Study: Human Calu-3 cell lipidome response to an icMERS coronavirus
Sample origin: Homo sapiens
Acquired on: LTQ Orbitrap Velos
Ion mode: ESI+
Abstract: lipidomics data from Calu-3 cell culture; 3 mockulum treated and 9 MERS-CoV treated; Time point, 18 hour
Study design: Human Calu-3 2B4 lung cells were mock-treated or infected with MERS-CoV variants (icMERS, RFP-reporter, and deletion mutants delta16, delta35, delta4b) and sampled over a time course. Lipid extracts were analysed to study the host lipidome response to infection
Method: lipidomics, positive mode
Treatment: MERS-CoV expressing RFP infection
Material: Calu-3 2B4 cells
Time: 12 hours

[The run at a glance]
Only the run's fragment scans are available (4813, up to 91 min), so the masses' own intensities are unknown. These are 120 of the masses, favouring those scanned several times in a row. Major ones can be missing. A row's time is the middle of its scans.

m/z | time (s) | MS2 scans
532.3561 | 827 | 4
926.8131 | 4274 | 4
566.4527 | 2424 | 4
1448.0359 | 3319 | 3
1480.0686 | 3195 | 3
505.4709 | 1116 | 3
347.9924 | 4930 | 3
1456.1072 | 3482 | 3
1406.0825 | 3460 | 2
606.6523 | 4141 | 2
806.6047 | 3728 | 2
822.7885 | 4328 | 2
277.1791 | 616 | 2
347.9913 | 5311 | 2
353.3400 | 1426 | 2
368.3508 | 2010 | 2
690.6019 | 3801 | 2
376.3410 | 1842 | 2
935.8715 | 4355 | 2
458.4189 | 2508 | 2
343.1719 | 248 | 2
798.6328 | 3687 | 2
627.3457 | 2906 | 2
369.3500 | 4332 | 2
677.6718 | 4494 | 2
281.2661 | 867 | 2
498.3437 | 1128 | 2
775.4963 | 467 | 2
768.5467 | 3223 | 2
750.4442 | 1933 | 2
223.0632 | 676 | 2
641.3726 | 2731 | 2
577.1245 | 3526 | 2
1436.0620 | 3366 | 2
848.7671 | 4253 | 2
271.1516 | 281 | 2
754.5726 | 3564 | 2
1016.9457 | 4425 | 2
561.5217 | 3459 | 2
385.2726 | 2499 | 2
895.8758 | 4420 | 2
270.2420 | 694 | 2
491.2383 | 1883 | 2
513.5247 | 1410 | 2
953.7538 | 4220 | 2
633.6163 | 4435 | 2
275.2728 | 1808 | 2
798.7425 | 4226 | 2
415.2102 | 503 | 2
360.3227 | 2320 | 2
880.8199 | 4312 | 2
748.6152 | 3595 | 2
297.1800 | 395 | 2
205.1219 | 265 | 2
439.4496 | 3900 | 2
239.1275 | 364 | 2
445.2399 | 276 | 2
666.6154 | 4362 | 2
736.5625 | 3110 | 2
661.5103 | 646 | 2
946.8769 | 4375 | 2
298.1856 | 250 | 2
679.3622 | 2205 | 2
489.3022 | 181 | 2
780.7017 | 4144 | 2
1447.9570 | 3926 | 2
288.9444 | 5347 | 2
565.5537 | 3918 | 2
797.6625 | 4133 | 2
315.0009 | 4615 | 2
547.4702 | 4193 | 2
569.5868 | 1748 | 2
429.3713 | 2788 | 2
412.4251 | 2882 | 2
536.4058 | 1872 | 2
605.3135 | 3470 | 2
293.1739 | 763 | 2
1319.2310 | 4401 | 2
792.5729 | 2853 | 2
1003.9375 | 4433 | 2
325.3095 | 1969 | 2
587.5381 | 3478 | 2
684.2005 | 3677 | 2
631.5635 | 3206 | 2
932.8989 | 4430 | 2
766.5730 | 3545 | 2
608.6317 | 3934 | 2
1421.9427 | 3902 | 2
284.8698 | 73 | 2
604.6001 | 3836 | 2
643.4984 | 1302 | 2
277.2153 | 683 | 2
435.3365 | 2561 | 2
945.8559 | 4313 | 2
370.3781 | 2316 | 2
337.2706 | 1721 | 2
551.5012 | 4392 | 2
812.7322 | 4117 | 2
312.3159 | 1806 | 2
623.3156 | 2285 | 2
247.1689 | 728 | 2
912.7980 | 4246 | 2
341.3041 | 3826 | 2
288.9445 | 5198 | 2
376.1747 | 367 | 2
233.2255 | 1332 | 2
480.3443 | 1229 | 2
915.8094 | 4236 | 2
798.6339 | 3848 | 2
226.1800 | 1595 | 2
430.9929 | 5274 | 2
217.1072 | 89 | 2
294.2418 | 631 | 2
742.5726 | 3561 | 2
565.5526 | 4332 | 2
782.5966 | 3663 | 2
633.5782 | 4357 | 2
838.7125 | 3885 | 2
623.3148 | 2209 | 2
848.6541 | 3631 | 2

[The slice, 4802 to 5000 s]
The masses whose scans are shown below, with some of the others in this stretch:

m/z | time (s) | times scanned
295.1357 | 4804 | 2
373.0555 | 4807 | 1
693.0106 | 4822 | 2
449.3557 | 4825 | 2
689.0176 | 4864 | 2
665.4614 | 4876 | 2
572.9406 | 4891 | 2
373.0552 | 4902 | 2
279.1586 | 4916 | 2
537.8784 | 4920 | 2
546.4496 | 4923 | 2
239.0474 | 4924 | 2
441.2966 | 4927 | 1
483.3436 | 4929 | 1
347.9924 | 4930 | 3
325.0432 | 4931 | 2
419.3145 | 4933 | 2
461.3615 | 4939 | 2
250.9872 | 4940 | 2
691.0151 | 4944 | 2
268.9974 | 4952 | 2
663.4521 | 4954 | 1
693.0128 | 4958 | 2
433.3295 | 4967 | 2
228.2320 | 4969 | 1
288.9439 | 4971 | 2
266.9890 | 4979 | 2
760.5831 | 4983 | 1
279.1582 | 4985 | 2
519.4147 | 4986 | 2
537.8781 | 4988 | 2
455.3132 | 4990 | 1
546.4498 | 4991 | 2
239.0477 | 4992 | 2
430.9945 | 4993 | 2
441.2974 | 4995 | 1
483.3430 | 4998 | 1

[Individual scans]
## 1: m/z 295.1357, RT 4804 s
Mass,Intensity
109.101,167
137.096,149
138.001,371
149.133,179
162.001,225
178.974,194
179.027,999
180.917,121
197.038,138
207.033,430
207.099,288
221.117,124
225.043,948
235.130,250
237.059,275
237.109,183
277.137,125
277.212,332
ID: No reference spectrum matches. No confident formula. Low-mass fragments fit 149.133 C11H17+, 109.101 C8H13+.

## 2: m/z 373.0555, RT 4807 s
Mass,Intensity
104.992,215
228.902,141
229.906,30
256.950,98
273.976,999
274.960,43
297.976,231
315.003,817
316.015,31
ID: Reads as inorganic or metal-containing ion.

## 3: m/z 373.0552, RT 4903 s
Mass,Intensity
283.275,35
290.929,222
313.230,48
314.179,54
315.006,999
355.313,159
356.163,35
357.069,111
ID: Reads as inorganic or metal-containing ion. This scan alone may not settle the call.

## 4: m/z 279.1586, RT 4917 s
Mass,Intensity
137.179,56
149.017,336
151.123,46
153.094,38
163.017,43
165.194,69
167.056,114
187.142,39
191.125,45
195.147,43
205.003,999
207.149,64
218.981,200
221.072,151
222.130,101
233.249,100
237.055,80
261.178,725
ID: The ion is C16H23O4+. This scan alone may not settle the call. Some main peaks are unassigned, so the spectrum may be mixed.

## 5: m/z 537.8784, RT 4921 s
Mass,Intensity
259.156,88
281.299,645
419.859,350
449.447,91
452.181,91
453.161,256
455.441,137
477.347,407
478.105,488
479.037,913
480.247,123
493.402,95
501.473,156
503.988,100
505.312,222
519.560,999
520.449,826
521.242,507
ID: Reads as inorganic or metal-containing ion. This scan alone may not settle the call.

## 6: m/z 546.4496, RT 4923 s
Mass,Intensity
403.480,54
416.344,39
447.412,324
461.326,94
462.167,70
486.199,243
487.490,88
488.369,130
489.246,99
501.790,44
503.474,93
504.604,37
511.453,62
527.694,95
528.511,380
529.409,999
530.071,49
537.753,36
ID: Best ion formula, uncertain: C34H60NO4+. This scan alone may not settle the call.

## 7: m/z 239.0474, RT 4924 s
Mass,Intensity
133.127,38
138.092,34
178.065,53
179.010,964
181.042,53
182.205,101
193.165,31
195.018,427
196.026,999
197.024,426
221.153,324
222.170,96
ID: Reads as inorganic or metal-containing ion. This scan alone may not settle the call.

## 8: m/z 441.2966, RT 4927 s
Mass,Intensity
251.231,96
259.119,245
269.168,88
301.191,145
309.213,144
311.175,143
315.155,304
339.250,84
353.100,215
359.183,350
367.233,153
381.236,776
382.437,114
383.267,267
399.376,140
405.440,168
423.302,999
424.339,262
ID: Best ion formula, uncertain: C26H42NaO4+. Another ion of the same compound would help confirm this.

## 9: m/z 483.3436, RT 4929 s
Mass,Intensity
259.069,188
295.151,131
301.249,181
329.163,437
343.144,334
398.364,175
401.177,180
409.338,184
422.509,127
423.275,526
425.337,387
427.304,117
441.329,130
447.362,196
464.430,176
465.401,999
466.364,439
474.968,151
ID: Best ion formula, uncertain: C29H48NaO4+. Another ion of the same compound would help confirm this.

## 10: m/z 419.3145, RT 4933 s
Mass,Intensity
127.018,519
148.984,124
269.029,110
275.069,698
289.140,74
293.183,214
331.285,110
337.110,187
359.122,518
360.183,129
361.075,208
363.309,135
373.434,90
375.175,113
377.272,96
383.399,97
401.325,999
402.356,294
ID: Best ion formula, uncertain: C26H43O4+. This scan alone may not settle the call. Some main peaks are unassigned, so the spectrum may be mixed.

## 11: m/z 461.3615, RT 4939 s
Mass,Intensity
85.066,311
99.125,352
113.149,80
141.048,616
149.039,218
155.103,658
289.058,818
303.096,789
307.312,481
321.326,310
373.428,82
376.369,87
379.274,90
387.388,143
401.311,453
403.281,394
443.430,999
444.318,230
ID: Best ion formula, uncertain: C29H49O4+. This scan alone may not settle the call. Some main peaks are unassigned, so the spectrum may be mixed.

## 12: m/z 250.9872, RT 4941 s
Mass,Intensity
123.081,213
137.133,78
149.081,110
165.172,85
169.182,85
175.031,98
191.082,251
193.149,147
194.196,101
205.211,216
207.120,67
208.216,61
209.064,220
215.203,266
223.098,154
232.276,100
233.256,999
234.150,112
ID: Reads as inorganic or metal-containing ion. This scan alone may not settle the call.

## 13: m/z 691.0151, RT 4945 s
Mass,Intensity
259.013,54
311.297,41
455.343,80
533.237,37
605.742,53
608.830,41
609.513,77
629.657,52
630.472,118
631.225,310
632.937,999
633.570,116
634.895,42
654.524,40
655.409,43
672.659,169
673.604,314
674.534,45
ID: Reads as inorganic or metal-containing ion. This scan alone may not settle the call.

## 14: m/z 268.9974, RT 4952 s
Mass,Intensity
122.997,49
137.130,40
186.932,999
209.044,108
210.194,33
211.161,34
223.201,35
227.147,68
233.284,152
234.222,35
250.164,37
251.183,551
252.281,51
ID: Reads as salt cluster ion (C6H9O6Na4+). This scan alone may not settle the call.

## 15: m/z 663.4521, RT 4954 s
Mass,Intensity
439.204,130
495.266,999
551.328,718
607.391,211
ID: [M+H]+ of C42H63O4P; best candidate, uncertain: Tris(2,4-di-tert-butylphenyl)phosphate, CC(C)(C)c1ccc(OP(=O)(Oc2ccc(C(C)(C)C)cc2C(C)(C)C)Oc2ccc(C(C)(C)C)cc2C(C)(C)C)c(C(C)(C)C)c1. Class: Organic phosphoric acids and derivatives.
Annotated peaks: 439.204 = C26H32O4P+; 495.266 = C30H40O4P+; 551.328 = C34H48O4P+; 607.391 = C38H56O4P+ loss of C4H8
Structure candidates for C42H63O4P [M+H]+, most likely first: Tris(2,4-di-tert-butylphenyl)phosphate, CC(C)(C)c1ccc(OP(=O)(Oc2ccc(C(C)(C)C)cc2C(C)(C)C)Oc2ccc(C(C)(C)C)cc2C(C)(C)C)c(C(C)(C)C)c1, p=54%; tris(3,5-ditert-butylphenyl) phosphate, CC(C)(C)c1cc(OP(=O)(Oc2cc(C(C)(C)C)cc(C(C)(C)C)c2)Oc2cc(C(C)(C)C)cc(C(C)(C)C)c2)cc(C(C)(C)C)c1, p=4%; something else, p=42%

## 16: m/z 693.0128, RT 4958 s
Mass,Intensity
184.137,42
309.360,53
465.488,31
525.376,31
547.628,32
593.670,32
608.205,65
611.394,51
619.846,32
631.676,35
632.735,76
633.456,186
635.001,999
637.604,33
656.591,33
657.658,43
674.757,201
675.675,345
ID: Reads as inorganic or metal-containing ion. This scan alone may not settle the call.

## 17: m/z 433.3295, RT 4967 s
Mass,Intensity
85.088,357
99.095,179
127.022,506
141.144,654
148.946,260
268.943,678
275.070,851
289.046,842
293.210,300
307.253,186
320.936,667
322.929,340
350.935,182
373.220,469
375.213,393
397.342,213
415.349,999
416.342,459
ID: Best ion formula, uncertain: C27H45O4+. Some main peaks are unassigned, so the spectrum may be mixed.

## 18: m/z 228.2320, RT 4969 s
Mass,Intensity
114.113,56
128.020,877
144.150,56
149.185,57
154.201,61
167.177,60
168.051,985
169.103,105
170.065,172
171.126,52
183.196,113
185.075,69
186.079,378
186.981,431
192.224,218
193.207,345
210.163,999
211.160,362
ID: Best ion formula, uncertain: C14H30NO+. This scan alone may not settle the call. Some main peaks are unassigned, so the spectrum may be mixed.

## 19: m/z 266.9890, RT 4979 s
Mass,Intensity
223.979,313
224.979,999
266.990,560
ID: Reads as inorganic or metal-containing ion.

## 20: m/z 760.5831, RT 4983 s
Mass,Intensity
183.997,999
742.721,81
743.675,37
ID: Best ion formula, uncertain: C42H83NO8P+. This scan alone may not settle the call. Some main peaks are unassigned, so the spectrum may be mixed.

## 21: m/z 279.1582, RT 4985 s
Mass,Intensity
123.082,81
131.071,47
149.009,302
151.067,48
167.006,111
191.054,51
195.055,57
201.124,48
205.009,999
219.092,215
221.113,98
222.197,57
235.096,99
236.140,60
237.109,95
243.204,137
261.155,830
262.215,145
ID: The ion is C16H23O4+. This scan alone may not settle the call. Some main peaks are unassigned, so the spectrum may be mixed.

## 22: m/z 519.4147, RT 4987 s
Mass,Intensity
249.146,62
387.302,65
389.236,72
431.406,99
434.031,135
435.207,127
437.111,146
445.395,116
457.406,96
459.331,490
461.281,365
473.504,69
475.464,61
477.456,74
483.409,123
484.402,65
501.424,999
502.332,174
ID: Best ion formula, uncertain: C31H55N2O4+. This scan alone may not settle the call.

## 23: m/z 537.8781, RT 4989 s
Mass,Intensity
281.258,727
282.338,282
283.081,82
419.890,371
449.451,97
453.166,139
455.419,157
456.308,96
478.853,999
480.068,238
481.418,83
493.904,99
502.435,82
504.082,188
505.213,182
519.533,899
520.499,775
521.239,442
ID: Reads as inorganic or metal-containing ion. This scan alone may not settle the call.

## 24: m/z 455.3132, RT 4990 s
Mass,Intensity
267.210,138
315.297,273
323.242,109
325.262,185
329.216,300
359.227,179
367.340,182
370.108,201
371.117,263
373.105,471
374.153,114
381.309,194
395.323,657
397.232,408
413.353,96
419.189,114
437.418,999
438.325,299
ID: Best ion formula, uncertain: C27H44NaO4+. Another ion of the same compound would help confirm this.

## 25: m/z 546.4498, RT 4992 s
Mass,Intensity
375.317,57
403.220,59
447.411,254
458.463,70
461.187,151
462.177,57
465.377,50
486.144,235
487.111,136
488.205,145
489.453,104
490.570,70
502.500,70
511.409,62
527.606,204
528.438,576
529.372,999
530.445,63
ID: Best ion formula, uncertain: C34H60NO4+.

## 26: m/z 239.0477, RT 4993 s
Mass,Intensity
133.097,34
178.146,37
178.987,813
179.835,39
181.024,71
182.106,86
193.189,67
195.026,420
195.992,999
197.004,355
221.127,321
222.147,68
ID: Reads as inorganic or metal-containing ion. This scan alone may not settle the call.

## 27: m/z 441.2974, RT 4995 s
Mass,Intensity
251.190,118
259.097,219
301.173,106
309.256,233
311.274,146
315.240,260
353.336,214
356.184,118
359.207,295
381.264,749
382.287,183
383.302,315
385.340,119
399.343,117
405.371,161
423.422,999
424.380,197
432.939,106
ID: Best ion formula, uncertain: C26H42NaO4+. This scan alone may not settle the call. Some main peaks are unassigned, so the spectrum may be mixed.

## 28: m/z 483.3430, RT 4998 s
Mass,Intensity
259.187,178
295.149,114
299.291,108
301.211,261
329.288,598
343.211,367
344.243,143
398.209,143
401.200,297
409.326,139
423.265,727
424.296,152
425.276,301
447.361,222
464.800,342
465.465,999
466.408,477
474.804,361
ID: Best ion formula, uncertain: C29H48NaO4+. Another ion of the same compound would help confirm this.

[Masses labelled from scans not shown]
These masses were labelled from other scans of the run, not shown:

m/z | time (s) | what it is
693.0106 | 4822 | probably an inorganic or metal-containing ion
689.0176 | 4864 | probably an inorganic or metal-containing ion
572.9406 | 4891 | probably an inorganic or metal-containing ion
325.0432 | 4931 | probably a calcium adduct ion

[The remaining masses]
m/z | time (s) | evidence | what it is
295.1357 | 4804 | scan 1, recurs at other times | unknown (perhaps background, or a peak's tail)
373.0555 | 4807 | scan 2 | probably an inorganic or metal-containing ion
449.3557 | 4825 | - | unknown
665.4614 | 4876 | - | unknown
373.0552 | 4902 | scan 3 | probably an inorganic or metal-containing ion
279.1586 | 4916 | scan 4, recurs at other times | probably C16H23O4+ (the spectrum may be mixed) (perhaps background, or a peak's tail)
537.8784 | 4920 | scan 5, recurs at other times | probably an inorganic or metal-containing ion (perhaps background, or a peak's tail)
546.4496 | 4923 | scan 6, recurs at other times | tentatively C34H60NO4+ (perhaps background, or a peak's tail)
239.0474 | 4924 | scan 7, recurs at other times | probably an inorganic or metal-containing ion (perhaps background, or a peak's tail)
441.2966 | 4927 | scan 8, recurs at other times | tentatively C26H42NaO4+ (perhaps background, or a peak's tail)
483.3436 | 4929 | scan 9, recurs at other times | tentatively C29H48NaO4+ (perhaps background, or a peak's tail)
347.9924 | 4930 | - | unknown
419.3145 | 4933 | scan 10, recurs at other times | tentatively C26H43O4+ (the spectrum may be mixed) (perhaps background, or a peak's tail)
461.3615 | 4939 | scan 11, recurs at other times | tentatively C29H49O4+ (the spectrum may be mixed) (perhaps background, or a peak's tail)
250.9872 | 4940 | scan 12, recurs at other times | probably an inorganic or metal-containing ion (perhaps background, or a peak's tail)
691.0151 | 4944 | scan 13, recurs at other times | probably an inorganic or metal-containing ion (perhaps background, or a peak's tail)
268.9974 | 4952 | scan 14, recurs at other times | probably a salt cluster ion (perhaps background, or a peak's tail)
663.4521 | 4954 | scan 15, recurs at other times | tentatively Tris(2,4-di-tert-butylphenyl)phosphate, C42H63O4P [M+H]+, usually a lab contaminant (perhaps background, or a peak's tail)
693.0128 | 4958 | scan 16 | probably an inorganic or metal-containing ion
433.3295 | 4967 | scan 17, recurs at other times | tentatively C27H45O4+ (the spectrum may be mixed) (perhaps background, or a peak's tail)
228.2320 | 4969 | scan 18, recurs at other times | tentatively C14H30NO+ (the spectrum may be mixed) (perhaps background, or a peak's tail)
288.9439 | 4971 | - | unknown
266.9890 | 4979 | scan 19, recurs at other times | probably an inorganic or metal-containing ion (perhaps background, or a peak's tail)
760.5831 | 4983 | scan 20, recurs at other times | tentatively C42H83NO8P+ (the spectrum may be mixed) (perhaps background, or a peak's tail)
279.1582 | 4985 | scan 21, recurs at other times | probably C16H23O4+ (the spectrum may be mixed) (perhaps background, or a peak's tail)
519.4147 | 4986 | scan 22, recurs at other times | tentatively C31H55N2O4+ (perhaps background, or a peak's tail)
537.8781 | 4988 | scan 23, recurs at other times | probably an inorganic or metal-containing ion (perhaps background, or a peak's tail)
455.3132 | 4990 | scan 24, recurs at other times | tentatively C27H44NaO4+ (perhaps background, or a peak's tail)
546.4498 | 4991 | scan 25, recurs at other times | tentatively C34H60NO4+ (perhaps background, or a peak's tail)
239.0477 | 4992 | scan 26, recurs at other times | probably an inorganic or metal-containing ion (perhaps background, or a peak's tail)
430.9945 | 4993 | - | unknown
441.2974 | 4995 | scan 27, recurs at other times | tentatively C26H42NaO4+ (the spectrum may be mixed) (perhaps background, or a peak's tail)
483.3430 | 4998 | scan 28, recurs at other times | tentatively C29H48NaO4+ (perhaps background, or a peak's tail)